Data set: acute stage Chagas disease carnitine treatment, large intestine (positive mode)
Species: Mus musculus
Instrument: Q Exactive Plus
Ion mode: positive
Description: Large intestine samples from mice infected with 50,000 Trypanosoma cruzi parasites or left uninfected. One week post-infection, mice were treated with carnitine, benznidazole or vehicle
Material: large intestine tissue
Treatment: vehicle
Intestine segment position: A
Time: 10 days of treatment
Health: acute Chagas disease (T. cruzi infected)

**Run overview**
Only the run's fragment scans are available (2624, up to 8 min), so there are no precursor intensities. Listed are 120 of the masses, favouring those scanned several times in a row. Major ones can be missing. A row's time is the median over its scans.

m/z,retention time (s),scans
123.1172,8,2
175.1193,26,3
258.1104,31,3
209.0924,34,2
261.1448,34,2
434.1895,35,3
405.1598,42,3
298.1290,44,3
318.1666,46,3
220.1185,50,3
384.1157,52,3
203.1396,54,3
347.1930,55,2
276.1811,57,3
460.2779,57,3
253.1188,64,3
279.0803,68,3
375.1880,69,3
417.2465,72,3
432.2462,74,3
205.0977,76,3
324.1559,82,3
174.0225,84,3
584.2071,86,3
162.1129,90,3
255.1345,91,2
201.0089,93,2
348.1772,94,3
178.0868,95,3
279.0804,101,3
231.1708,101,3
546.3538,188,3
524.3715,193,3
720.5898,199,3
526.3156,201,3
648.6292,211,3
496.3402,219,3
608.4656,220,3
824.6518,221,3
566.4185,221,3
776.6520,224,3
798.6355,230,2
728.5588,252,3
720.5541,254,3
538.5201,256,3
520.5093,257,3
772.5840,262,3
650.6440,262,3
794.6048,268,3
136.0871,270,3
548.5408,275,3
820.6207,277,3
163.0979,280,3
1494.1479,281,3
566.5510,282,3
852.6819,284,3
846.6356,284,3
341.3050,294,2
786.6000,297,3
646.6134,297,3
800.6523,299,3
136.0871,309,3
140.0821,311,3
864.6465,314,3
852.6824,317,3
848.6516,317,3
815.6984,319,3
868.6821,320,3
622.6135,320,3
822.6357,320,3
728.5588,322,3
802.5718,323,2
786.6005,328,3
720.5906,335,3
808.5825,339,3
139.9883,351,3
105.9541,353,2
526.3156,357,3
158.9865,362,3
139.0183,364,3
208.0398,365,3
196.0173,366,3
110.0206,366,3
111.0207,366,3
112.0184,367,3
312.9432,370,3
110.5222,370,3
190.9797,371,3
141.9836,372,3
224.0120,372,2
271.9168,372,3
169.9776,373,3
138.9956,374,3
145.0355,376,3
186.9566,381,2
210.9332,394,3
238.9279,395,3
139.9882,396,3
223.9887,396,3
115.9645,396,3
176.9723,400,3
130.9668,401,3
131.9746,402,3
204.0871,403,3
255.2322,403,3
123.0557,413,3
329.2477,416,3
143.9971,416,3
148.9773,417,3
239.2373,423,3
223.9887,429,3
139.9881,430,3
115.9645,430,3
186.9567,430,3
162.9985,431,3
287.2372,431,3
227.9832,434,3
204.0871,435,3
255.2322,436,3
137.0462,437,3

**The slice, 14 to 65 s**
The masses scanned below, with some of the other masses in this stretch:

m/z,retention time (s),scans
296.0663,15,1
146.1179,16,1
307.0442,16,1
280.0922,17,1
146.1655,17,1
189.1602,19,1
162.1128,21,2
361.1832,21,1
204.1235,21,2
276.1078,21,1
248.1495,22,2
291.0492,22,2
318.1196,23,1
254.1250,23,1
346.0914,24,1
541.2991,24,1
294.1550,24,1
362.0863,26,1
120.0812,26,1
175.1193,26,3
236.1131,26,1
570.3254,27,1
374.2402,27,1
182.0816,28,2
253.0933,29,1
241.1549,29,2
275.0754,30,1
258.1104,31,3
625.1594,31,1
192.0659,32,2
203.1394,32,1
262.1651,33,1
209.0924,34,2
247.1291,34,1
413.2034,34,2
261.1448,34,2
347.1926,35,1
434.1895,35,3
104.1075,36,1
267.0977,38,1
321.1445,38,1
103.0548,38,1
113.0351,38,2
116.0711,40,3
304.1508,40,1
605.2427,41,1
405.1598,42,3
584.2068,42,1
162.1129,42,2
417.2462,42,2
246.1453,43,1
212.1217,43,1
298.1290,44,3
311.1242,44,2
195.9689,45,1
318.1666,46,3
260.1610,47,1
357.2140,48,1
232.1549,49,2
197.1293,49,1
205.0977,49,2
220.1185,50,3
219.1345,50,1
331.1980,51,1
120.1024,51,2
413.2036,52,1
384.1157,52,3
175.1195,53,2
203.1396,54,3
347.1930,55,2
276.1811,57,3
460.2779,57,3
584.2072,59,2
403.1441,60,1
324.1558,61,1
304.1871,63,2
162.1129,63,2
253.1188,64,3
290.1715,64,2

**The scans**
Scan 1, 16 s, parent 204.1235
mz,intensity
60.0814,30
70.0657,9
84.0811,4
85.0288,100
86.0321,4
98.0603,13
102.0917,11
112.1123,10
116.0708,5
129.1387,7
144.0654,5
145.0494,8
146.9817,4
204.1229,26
Level 3: related to the [M]+ ion of Propionylcarnitine, CCC(=O)OC(CC(=O)O)C[N+](C)(C)C, with -CH2 (-14.0157 Da). Ion formula C9H18NO4+. The scaffold is a hypothesis.
Peak assignments:
60.0814: C3H10N+
70.0657: C4H8N+
84.0811: C5H10N+
85.0288: C4H5O2+
145.0494: C6H9O4+
204.1229: precursor

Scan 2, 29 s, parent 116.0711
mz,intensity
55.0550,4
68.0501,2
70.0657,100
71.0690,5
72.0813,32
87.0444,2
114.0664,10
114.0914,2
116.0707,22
The ion is C5H10NO2+. Possibly formed in the source. Confidence 1.00.
Peak assignments:
55.0550: C4H7+
70.0657: C4H8N+
72.0813: C4H10N+
116.0707: precursor

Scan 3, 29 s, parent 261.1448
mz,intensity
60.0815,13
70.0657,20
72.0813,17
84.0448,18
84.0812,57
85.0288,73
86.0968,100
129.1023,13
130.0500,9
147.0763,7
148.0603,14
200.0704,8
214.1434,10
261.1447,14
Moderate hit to Leu-Glu, CC(C)CC(N)C(=O)NC(CCC(=O)O)C(=O)O; C11H20N2O5 as [M+H]+. The formula is firmer than the structure.
Peak assignments:
70.0657: C4H8N+
72.0813: C4H10N+
84.0448: C4H6NO+
84.0812: C5H10N+
85.0288: C4H5O2+
86.0968: C5H12N+
129.1023: C6H13N2O+
130.0500: C5H8NO3+
147.0763: C5H11N2O3+
148.0603: C5H10NO4+
261.1447: precursor

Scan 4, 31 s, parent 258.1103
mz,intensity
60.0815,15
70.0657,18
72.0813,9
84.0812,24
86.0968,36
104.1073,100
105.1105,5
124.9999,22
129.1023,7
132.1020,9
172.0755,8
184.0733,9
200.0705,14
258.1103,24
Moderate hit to Glycero-3-phosphocholine, C[N+](C)(C)CCOP(=O)([O-])OCC(O)CO; C8H20NO6P as [M+H]+. The formula is firmer than the structure.
Peak assignments:
60.0815: C3H10N+
86.0968: C5H12N+
104.1073: C5H14NO+
124.9999: C2H6O4P+
184.0733: C5H15NO4P+
258.1103: precursor

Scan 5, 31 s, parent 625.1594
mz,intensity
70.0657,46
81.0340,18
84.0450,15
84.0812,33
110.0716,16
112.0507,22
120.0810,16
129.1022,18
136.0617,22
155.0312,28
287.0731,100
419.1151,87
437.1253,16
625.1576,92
Fragments with one fitting formula: 120.0810 C8H10N+, 112.0507 C4H6N3O+, 110.0716 C5H8N3+, 84.0812 C5H10N+, 84.0450 C4H6NO+, 81.0340 C5H5O+, 70.0657 C4H8N+. No confident formula. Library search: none.

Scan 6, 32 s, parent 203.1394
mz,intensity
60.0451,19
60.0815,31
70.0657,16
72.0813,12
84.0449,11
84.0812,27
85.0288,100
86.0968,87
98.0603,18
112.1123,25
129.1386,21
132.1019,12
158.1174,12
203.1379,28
C9H19N2O3+; most likely C9H18N2O3 as [M+H]+. No structure assigned. Confidence 0.76. Class: Carboxylic acids and derivatives.
Peak assignments:
60.0451: C2H6NO+
60.0815: C3H10N+
70.0657: C4H8N+
72.0813: C4H10N+
84.0449: C4H6NO+
84.0812: C5H10N+
85.0288: C4H5O2+
86.0968: C5H12N+
98.0603: C5H8NO+
112.1123: C7H14N+
129.1386: C7H17N2+
132.1019: C6H14NO2+
158.1174: C8H16NO2+
203.1379: precursor

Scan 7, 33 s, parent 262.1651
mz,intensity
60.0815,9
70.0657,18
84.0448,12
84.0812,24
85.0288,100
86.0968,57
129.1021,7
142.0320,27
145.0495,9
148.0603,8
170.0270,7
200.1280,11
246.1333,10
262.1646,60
[M+H]+ of CAR 5:0;O, C12H23NO5 (rule-based lipid annotation).
Peak assignments:
60.0815: C3H10N+
70.0657: C4H8N+
84.0448: C4H6NO+
84.0812: C5H10N+
85.0288: C4H5O2+
86.0968: C5H12N+
145.0495: C6H9O4+
148.0603: C5H10NO4+
200.1280: C10H18NO3+
246.1333: C11H20NO5+
262.1646: precursor

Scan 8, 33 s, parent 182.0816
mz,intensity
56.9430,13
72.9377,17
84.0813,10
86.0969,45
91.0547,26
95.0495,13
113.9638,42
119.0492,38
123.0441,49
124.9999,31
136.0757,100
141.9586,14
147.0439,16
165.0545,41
C9H11NO3, [M+H]+: Tyrosine or an isomer (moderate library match). NC(Cc1ccc(O)cc1)C(=O)O.
Peak assignments:
91.0547: C7H7+
95.0495: C6H7O+
119.0492: C8H7O+
123.0441: C7H7O2+
136.0757: C8H10NO+
147.0439: C9H7O2+
165.0545: C9H9O3+

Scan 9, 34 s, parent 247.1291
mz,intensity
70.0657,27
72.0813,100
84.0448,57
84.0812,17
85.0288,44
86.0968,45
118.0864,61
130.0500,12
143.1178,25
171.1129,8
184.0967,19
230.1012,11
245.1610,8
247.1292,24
C10H19N2O5+; most likely C10H18N2O5 as [M+H]+. No structure assigned. Confidence 0.92. Class: Carboxylic acids and derivatives.
Peak assignments:
70.0657: C4H8N+
72.0813: C4H10N+
84.0448: C4H6NO+
84.0812: C5H10N+
85.0288: C4H5O2+
86.0968: C5H12N+
118.0864: C5H12NO2+
130.0500: C5H8NO3+
143.1178: C7H15N2O+
171.1129: C8H15N2O2+
184.0967: C9H14NO3+
247.1292: precursor
Ranked candidates for C10H18N2O5 [M+H]+:
gamma-glutamylvaline, CC(C)C(NC(=O)CCC(N)C(=O)O)C(=O)O, p=25%
H-glu-val-oh, CC(C)C(NC(=O)C(N)CCC(=O)O)C(=O)O, p=7%
Asp-Ile, CCC(C)C(NC(=O)C(N)CC(=O)O)C(=O)O, p=5%
2-amino-5-[[(1S)-1-carboxybutyl]amino]-5-oxopentanoic acid, CCCC(NC(=O)CCC(N)C(=O)O)C(=O)O, p=4%
none of these, p=59%

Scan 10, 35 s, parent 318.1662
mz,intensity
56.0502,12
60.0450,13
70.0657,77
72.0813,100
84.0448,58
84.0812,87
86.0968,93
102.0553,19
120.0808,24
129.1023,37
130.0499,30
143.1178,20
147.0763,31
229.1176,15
C13H24N3O6+; most likely C13H23N3O6 as [M+H]+. No structure assigned. Confidence 0.91.
Peak assignments:
56.0502: C3H6N+
60.0450: C2H6NO+
70.0657: C4H8N+
72.0813: C4H10N+
84.0448: C4H6NO+
84.0812: C5H10N+
86.0968: C5H12N+
102.0553: C4H8NO2+
120.0808: C8H10N+
129.1023: C6H13N2O+
130.0499: C5H8NO3+
143.1178: C7H15N2O+
147.0763: C5H11N2O3+

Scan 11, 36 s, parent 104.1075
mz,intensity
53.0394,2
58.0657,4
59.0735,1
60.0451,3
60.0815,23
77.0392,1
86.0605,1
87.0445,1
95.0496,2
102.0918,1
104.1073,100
The ion is C5H14NO+. Possibly formed in the source. Confidence 0.99.
Peak assignments:
53.0394: C4H5+
58.0657: C3H8N+
60.0451: C2H6NO+
60.0815: C3H10N+
104.1073: precursor

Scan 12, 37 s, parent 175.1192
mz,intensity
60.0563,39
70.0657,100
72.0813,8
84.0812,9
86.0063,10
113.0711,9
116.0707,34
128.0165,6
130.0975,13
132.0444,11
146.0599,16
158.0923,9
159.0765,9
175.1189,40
Tentative: Arginine (C6H14N4O2, [M+H]+), N=C(N)NCCCC(N)C(=O)O, or a close isomer.
Peak assignments:
70.0657: C4H8N+
72.0813: C4H10N+
116.0707: C5H10NO2+
130.0975: C5H12N3O+
158.0923: C6H12N3O2+
175.1189: precursor

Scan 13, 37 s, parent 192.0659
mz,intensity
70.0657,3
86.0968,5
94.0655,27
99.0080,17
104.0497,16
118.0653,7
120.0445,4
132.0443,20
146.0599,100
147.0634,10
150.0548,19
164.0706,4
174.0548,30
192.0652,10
The ion is C10H10NO3+. Confidence 1.00.
Peak assignments:
94.0655: C6H8N+
99.0080: C4H3O3+
104.0497: C7H6N+
118.0653: C8H8N+
132.0443: C8H6NO+
146.0599: C9H8NO+
150.0548: C8H8NO2+
174.0548: C10H8NO2+
192.0652: precursor

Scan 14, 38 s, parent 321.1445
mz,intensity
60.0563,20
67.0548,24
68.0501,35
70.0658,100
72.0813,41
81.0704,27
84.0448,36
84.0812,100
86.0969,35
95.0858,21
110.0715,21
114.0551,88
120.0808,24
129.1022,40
Tentative composition C16H21N2O5+. Confidence 0.54.
Peak assignments:
67.0548: C5H7+
68.0501: C4H6N+
70.0658: C4H8N+
72.0813: C4H10N+
81.0704: C6H9+
84.0448: C4H6NO+
84.0812: C5H10N+
86.0969: C5H12N+
95.0858: C7H11+
114.0551: C5H8NO2+
120.0808: C8H10N+
129.1022: C6H13N2O+

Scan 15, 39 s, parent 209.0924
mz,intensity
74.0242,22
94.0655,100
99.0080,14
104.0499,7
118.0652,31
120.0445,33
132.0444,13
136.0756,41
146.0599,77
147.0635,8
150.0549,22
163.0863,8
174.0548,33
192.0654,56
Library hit: Kynurenine; C10H12N2O3; [M+H]+; Nc1ccccc1C(=O)CC(N)C(=O)O.
Peak assignments:
74.0242: C2H4NO2+
94.0655: C6H8N+ from *c1ccccc1N
99.0080: C4H3O3+
104.0499: C7H6N+
118.0652: C8H8N+
120.0445: C7H6NO+ from *C(=O)c1ccccc1N
132.0444: C8H6NO+
136.0756: C8H10NO+ from *CC(=O)c1ccccc1N
146.0599: C9H8NO+
150.0549: C8H8NO2+
163.0863: C9H11N2O+
174.0548: C10H8NO2+
192.0654: C10H10NO3+

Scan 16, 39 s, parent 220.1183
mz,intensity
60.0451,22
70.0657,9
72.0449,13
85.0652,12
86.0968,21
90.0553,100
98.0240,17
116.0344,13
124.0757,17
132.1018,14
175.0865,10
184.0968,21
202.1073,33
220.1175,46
[M+H]+ of C9H17NO5. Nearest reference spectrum pantothenic acid, CC(C)(CO)C(O)C(=O)NCCC(=O)O; the fit is partial, so an isomer is as likely.
Peak assignments:
72.0449: C3H6NO+
85.0652: C5H9O+
86.0968: C5H12N+
90.0553: C3H8NO2+
98.0240: C4H4NO2+
116.0344: C4H6NO3+
124.0757: C7H10NO+
184.0968: C9H14NO3+
202.1073: C9H16NO4+
220.1175: precursor

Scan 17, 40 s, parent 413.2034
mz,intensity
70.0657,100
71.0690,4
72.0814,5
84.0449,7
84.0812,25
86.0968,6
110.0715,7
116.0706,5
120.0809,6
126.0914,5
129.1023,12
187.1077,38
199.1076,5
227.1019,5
C18H29N4O7+; most likely C18H28N4O7 as [M+H]+. No structure assigned. Confidence 0.97.
Peak assignments:
70.0657: C4H8N+
72.0814: C4H10N+
84.0449: C4H6NO+
84.0812: C5H10N+
86.0968: C5H12N+
110.0715: C5H8N3+
116.0706: C5H10NO2+
120.0809: C8H10N+
126.0914: C7H12NO+
129.1023: C6H13N2O+
187.1077: C8H15N2O3+
199.1076: C9H15N2O3+
Ranked candidates for C18H28N4O7 [M+H]+:
CC(NC(=O)C1CCCN1C(=O)C(CCC(=O)O)NC(=O)C1CCCN1)C(=O)O (in silico), p=20%
none of these, p=80%

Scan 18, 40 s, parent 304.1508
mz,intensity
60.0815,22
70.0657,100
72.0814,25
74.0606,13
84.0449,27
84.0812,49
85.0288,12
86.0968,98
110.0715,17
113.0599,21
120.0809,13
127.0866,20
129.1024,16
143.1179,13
C12H22N3O6+; most likely C12H21N3O6 as [M+H]+. No structure assigned. Confidence 0.90.
Peak assignments:
60.0815: C3H10N+
70.0657: C4H8N+
72.0814: C4H10N+
74.0606: C3H8NO+
84.0449: C4H6NO+
84.0812: C5H10N+
85.0288: C4H5O2+
86.0968: C5H12N+
110.0715: C5H8N3+
113.0599: C6H9O2+
120.0809: C8H10N+
127.0866: C6H11N2O+
129.1024: C6H13N2O+
143.1179: C7H15N2O+
Ranked candidates for C12H21N3O6 [M+H]+:
Gly-Asp-Ile, CCC(C)C(NC(=O)C(CC(=O)O)NC(=O)CN)C(=O)O, p=8%
Gly-Asp-Leu, CC(C)CC(NC(=O)C(CC(=O)O)NC(=O)CN)C(=O)O, p=5%
none of these, p=87%

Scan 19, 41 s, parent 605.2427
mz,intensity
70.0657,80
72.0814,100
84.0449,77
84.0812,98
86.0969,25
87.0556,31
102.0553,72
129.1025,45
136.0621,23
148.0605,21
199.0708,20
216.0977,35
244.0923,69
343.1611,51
C23H37N6O13+; most likely C23H36N6O13 as [M+H]+. No structure assigned. Confidence 0.96.
Peak assignments:
70.0657: C4H8N+
72.0814: C4H10N+
84.0449: C4H6NO+
84.0812: C5H10N+
86.0969: C5H12N+
87.0556: C3H7N2O+
102.0553: C4H8NO2+
129.1025: C6H13N2O+
136.0621: C5H6N5+
148.0605: C5H10NO4+
216.0977: C8H14N3O4+
Ranked candidates for C23H36N6O13 [M+H]+:
CC(C)C(NC(=O)C(CCC(=O)O)NC(=O)C(N)CC(N)=O)C(=O)NC(CC(=O)O)C(=O)NC(CCC(=O)O)C(=O)O (in silico), p=17%
CC(C)C(NC(=O)C(CCC(=O)O)NC(=O)C(N)CC(N)=O)C(=O)NC(CCC(=O)O)C(=O)NC(CC(=O)O)C(=O)O (in silico), p=4%
none of these, p=79%

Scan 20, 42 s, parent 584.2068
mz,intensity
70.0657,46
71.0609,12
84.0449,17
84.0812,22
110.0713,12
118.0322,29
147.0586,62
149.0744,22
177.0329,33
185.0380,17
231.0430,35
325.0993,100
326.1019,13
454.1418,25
C21H38N5O10S2+; most likely C21H37N5O10S2 as [M+H]+. No structure assigned. Confidence 0.94.
Peak assignments:
70.0657: C4H8N+
71.0609: C3H7N2+
84.0449: C4H6NO+
84.0812: C5H10N+
110.0713: C5H8N3+
118.0322: C4H8NOS+
147.0586: C5H11N2OS+
149.0744: C5H13N2OS+
177.0329: C5H9N2O3S+
185.0380: C7H9N2O2S+
Ranked candidates for C21H37N5O10S2 [M+H]+:
CC(C)(CO)C(O)C(=O)NCCC(=O)NCCSSCC(NC(=O)CCC(N)C(=O)O)C(=O)NCC(=O)O (in silico), p=23%
none of these, p=77%

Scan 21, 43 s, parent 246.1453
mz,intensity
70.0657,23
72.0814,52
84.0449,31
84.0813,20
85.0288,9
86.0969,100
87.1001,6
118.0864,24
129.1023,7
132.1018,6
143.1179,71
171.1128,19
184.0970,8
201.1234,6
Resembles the [M+H]+ spectrum of Gly-Ile (CCC(C)C(NC(=O)CN)C(=O)O, m/z 189.1234); the precursor differs by +C2H3NO. Formula C10H19N3O4, [M+H]+. The scaffold is a hypothesis.
Peak assignments:
70.0657: C4H8N+
72.0814: C4H10N+
84.0449: C4H6NO+
84.0813: C5H10N+
86.0969: C5H12N+
118.0864: C5H12NO2+
129.1023: C6H13N2O+
132.1018: C6H14NO2+
143.1179: C7H15N2O+
171.1128: C8H15N2O2+
201.1234: C9H17N2O3+

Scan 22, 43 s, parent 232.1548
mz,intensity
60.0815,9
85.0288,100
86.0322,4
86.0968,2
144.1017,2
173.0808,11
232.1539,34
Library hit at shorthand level: CAR 4:0 | C11H21NO4 | [M+H]+.
Peak assignments:
60.0815: C3H10N+
85.0288: C4H5O2+
144.1017: C7H14NO2+
173.0808: C8H13O4+
232.1539: precursor

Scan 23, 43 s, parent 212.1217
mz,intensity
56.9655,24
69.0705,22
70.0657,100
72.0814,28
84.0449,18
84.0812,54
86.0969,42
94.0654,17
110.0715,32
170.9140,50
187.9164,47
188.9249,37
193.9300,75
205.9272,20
Fragments with one fitting formula: 110.0715 C5H8N3+, 94.0654 C6H8N+, 86.0969 C5H12N+, 84.0812 C5H10N+, 72.0814 C4H10N+, 70.0657 C4H8N+, 69.0705 C5H9+. No confident formula. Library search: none.

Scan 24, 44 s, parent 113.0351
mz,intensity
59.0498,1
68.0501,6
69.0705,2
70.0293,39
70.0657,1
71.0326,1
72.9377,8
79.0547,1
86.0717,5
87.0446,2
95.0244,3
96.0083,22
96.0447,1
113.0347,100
C4H4N2O2, seen as [M+H]+. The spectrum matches Uracil, O=c1cc[nH]c(=O)[nH]1 (MSI level 2).
Peak assignments:
70.0293: C3H4NO+
95.0244: C4H3N2O+
96.0083: C4H2NO2+
113.0347: precursor

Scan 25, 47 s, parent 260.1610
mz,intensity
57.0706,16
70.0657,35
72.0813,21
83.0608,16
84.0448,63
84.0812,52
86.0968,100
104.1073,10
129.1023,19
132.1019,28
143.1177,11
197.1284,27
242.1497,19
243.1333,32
C11H22N3O4+; most likely C11H21N3O4 as [M+H]+. No structure assigned. Confidence 0.98. Class: Carboxylic acids and derivatives.
Peak assignments:
57.0706: C4H9+
70.0657: C4H8N+
72.0813: C4H10N+
83.0608: C4H7N2+
84.0448: C4H6NO+
84.0812: C5H10N+
86.0968: C5H12N+
104.1073: C5H14NO+
129.1023: C6H13N2O+
132.1019: C6H14NO2+
143.1177: C7H15N2O+
197.1284: C10H17N2O2+
242.1497: C11H20N3O3+
Ranked candidates for C11H21N3O4 [M+H]+:
Gln-Ile, CCC(C)C(NC(=O)C(N)CCC(N)=O)C(=O)O, p=32%
Gln-Leu, CC(C)CC(NC(=O)C(N)CCC(N)=O)C(=O)O, p=4%
none of these, p=64%

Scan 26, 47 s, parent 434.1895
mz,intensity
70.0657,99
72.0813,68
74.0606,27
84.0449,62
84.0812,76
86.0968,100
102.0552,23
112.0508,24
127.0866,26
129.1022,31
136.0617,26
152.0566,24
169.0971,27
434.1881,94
C17H32N5O4S2+; most likely C17H31N5O4S2 as [M+H]+. No structure assigned. This scan alone may not settle the call. Confidence 0.73.
Peak assignments:
70.0657: C4H8N+
72.0813: C4H10N+
74.0606: C3H8NO+
84.0449: C4H6NO+
84.0812: C5H10N+
86.0968: C5H12N+
102.0552: C4H8NO2+
112.0508: C4H6N3O+
127.0866: C6H11N2O+
129.1022: C6H13N2O+
169.0971: C8H13N2O2+
434.1881: precursor

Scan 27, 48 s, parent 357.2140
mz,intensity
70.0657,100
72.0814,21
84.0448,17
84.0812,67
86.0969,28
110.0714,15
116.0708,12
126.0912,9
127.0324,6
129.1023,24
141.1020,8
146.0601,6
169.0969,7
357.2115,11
C16H29N4O5+; most likely C16H28N4O5 as [M+H]+. No structure assigned. Confidence 0.92.
Peak assignments:
70.0657: C4H8N+
72.0814: C4H10N+
84.0448: C4H6NO+
84.0812: C5H10N+
86.0969: C5H12N+
110.0714: C5H8N3+
116.0708: C5H10NO2+
126.0912: C7H12NO+
129.1023: C6H13N2O+
141.1020: C7H13N2O+
146.0601: C9H8NO+
169.0969: C8H13N2O2+
357.2115: precursor
Ranked candidates for C16H28N4O5 [M+H]+:
PyroGlu-Val-Lys, CC(C)C(NC(=O)C1CCC(=O)N1)C(=O)NC(CCCCN)C(=O)O, p=22%
none of these, p=78%

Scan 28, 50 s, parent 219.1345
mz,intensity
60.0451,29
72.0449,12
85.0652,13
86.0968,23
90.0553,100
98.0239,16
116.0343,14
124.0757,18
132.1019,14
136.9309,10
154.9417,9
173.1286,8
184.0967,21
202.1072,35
C9H19N2O4+; most likely C9H18N2O4 as [M+H]+. No structure assigned. Confidence 0.95.
Peak assignments:
60.0451: C2H6NO+
72.0449: C3H6NO+
85.0652: C5H9O+
86.0968: C5H12N+
90.0553: C3H8NO2+
98.0239: C4H4NO2+
116.0343: C4H6NO3+
124.0757: C7H10NO+
132.1019: C6H14NO2+
173.1286: C8H17N2O2+
184.0967: C9H14NO3+
202.1072: C9H16NO4+
Ranked candidates for C9H18N2O4 [M+H]+:
Pantothenamide, CC(C)(CO)C(O)C(=O)NCCC(N)=O, p=47%
CC(C)(CN)C(O)C(=O)NCCC(=O)O, p=4%
none of these, p=49%

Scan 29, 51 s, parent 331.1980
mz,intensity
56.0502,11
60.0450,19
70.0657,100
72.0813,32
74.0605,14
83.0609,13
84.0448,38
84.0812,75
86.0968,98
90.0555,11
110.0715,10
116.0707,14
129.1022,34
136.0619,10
C14H27N4O5+; most likely C14H26N4O5 as [M+H]+. No structure assigned. Confidence 0.96.
Peak assignments:
56.0502: C3H6N+
60.0450: C2H6NO+
70.0657: C4H8N+
72.0813: C4H10N+
74.0605: C3H8NO+
83.0609: C4H7N2+
84.0448: C4H6NO+
84.0812: C5H10N+
86.0968: C5H12N+
90.0555: C3H8NO2+
110.0715: C5H8N3+
116.0707: C5H10NO2+
129.1022: C6H13N2O+
Ranked candidates for C14H26N4O5 [M+H]+:
Leu-Gln-Ala, CC(C)CC(N)C(=O)NC(CCC(N)=O)C(=O)NC(C)C(=O)O, p=16%
Ile-Gln-Ala, CCC(C)C(N)C(=O)NC(CCC(N)=O)C(=O)NC(C)C(=O)O, p=6%
none of these, p=78%

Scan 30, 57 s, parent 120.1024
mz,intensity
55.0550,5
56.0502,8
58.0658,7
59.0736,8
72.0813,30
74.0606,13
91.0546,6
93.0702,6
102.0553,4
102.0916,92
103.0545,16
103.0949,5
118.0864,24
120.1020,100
The ion is C5H14NO2+. Confidence 0.98.
Peak assignments:
55.0550: C4H7+
56.0502: C3H6N+
58.0658: C3H8N+
72.0813: C4H10N+
74.0606: C3H8NO+
102.0916: C5H12NO+
120.1020: precursor

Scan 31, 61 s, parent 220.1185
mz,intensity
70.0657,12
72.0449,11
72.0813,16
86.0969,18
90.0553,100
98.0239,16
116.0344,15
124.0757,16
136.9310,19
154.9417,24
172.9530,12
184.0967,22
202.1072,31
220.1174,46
Level 3: C9H17NO5 | [M+H]+ | pantothenic acid or isomer | CC(C)(CO)C(O)C(=O)NCCC(=O)O.
Peak assignments:
72.0449: C3H6NO+
86.0969: C5H12N+
90.0553: C3H8NO2+
98.0239: C4H4NO2+
116.0344: C4H6NO3+
124.0757: C7H10NO+
184.0967: C9H14NO3+
202.1072: C9H16NO4+
220.1174: precursor

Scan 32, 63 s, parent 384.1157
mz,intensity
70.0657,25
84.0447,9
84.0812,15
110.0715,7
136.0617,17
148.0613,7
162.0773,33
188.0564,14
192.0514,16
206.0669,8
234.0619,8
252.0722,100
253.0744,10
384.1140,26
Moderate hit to S-N6-succinyladenosine, O=C(O)CC(Nc1ncnc2c1ncn2C1OC(CO)C(O)C1O)C(=O)O; C14H17N5O8 as [M+H]+. The formula is firmer than the structure.

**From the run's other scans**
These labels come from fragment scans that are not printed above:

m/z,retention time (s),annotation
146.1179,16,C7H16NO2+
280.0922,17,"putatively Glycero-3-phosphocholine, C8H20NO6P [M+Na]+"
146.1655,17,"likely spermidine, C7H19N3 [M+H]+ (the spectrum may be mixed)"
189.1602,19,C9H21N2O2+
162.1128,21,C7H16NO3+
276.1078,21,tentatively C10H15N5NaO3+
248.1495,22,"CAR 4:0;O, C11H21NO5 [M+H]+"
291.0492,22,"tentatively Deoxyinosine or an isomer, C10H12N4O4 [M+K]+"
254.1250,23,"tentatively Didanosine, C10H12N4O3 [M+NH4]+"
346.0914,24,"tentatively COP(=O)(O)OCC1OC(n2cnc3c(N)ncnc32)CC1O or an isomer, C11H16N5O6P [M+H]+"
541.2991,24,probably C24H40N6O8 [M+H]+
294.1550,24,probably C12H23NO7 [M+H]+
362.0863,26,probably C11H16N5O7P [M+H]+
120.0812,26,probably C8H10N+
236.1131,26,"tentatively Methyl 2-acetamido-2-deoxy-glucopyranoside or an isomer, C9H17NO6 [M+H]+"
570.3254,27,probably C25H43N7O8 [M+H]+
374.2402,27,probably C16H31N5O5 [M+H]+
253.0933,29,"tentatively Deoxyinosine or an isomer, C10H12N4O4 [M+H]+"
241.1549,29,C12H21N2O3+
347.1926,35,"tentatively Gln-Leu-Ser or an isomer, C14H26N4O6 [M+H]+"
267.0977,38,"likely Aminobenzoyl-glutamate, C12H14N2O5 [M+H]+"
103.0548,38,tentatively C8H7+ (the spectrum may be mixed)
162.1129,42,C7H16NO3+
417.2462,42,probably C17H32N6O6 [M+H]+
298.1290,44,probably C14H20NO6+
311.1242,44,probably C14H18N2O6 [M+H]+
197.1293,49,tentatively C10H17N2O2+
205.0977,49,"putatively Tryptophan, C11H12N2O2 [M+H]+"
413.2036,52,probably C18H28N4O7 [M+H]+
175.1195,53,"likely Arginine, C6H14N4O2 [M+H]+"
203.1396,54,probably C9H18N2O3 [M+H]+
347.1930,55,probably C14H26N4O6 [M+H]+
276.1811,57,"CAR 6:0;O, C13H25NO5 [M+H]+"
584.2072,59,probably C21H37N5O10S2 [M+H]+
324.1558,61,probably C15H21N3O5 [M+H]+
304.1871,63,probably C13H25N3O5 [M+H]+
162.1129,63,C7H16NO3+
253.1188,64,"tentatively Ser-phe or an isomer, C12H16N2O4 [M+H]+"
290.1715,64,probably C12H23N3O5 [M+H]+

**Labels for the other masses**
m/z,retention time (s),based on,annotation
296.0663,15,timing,probably [M+K]+ of the molecule that gives 280.0922 (putatively Glycero-3-phosphocholine)
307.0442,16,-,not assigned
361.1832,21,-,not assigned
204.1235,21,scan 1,C9H18NO4+
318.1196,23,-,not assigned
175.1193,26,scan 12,"tentatively Arginine or an isomer, C6H14N4O2 [M+H]+"
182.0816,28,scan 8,"tentatively Tyrosine or an isomer, C9H11NO3 [M+H]+"
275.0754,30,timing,probably [M+Na]+ of the molecule that gives 253.0933 (tentatively Deoxyinosine or an isomer)
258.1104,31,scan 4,"tentatively Glycero-3-phosphocholine or an isomer, C8H20NO6P [M+H]+"
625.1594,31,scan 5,not assigned
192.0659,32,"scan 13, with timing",probably [M+H-NH3]+ of the molecule that gives 209.0924 (putatively Kynurenine)
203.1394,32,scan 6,probably C9H18N2O3 [M+H]+
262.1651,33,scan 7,"CAR 5:0;O, C12H23NO5 [M+H]+"
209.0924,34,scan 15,"putatively Kynurenine, C10H12N2O3 [M+H]+"
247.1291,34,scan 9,probably C10H18N2O5 [M+H]+
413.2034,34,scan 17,probably C18H28N4O7 [M+H]+
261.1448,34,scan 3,"tentatively Leu-Glu or an isomer, C11H20N2O5 [M+H]+"
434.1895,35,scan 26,probably C17H31N5O4S2 [M+H]+
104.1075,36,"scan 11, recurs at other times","C5H14NO+ (perhaps background, or a peak's tail)"
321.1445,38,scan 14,tentatively C16H21N2O5+
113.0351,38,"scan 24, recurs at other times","putatively Uracil, C4H4N2O2 [M+H]+ (perhaps background, or a peak's tail)"
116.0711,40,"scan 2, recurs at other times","C5H10NO2+ (perhaps background, or a peak's tail)"
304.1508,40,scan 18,probably C12H21N3O6 [M+H]+
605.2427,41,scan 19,probably C23H36N6O13 [M+H]+
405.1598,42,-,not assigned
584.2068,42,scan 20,probably C21H37N5O10S2 [M+H]+
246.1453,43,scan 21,probably C10H19N3O4 [M+H]+
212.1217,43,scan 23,not assigned
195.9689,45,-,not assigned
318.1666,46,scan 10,probably C13H23N3O6 [M+H]+
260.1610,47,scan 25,probably C11H21N3O4 [M+H]+
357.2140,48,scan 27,probably C16H28N4O5 [M+H]+
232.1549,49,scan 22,"putatively CAR 4:0, C11H21NO4 [M+H]+"
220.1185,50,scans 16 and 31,"tentatively pantothenic acid or an isomer, C9H17NO5 [M+H]+"
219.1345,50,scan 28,probably C9H18N2O4 [M+H]+
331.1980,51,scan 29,probably C14H26N4O5 [M+H]+
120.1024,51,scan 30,C5H14NO2+
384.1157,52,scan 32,"tentatively S-N6-succinyladenosine or an isomer, C14H17N5O8 [M+H]+"
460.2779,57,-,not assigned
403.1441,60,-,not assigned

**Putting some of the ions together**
- At 17 s, 2 masses probably come from one molecule, putatively Glycero-3-phosphocholine (C8H20NO6P): 280.0922 [M+Na]+ and 296.0663 [M+K]+.
- At 29 s, 2 masses probably come from one molecule, tentatively Deoxyinosine or an isomer (C10H12N4O4): 253.0933 [M+H]+ and 275.0754 [M+Na]+.
- At 34 s, 2 masses probably come from one molecule, putatively Kynurenine (C10H12N2O3): 209.0924 [M+H]+ and 192.0659 [M+H-NH3]+.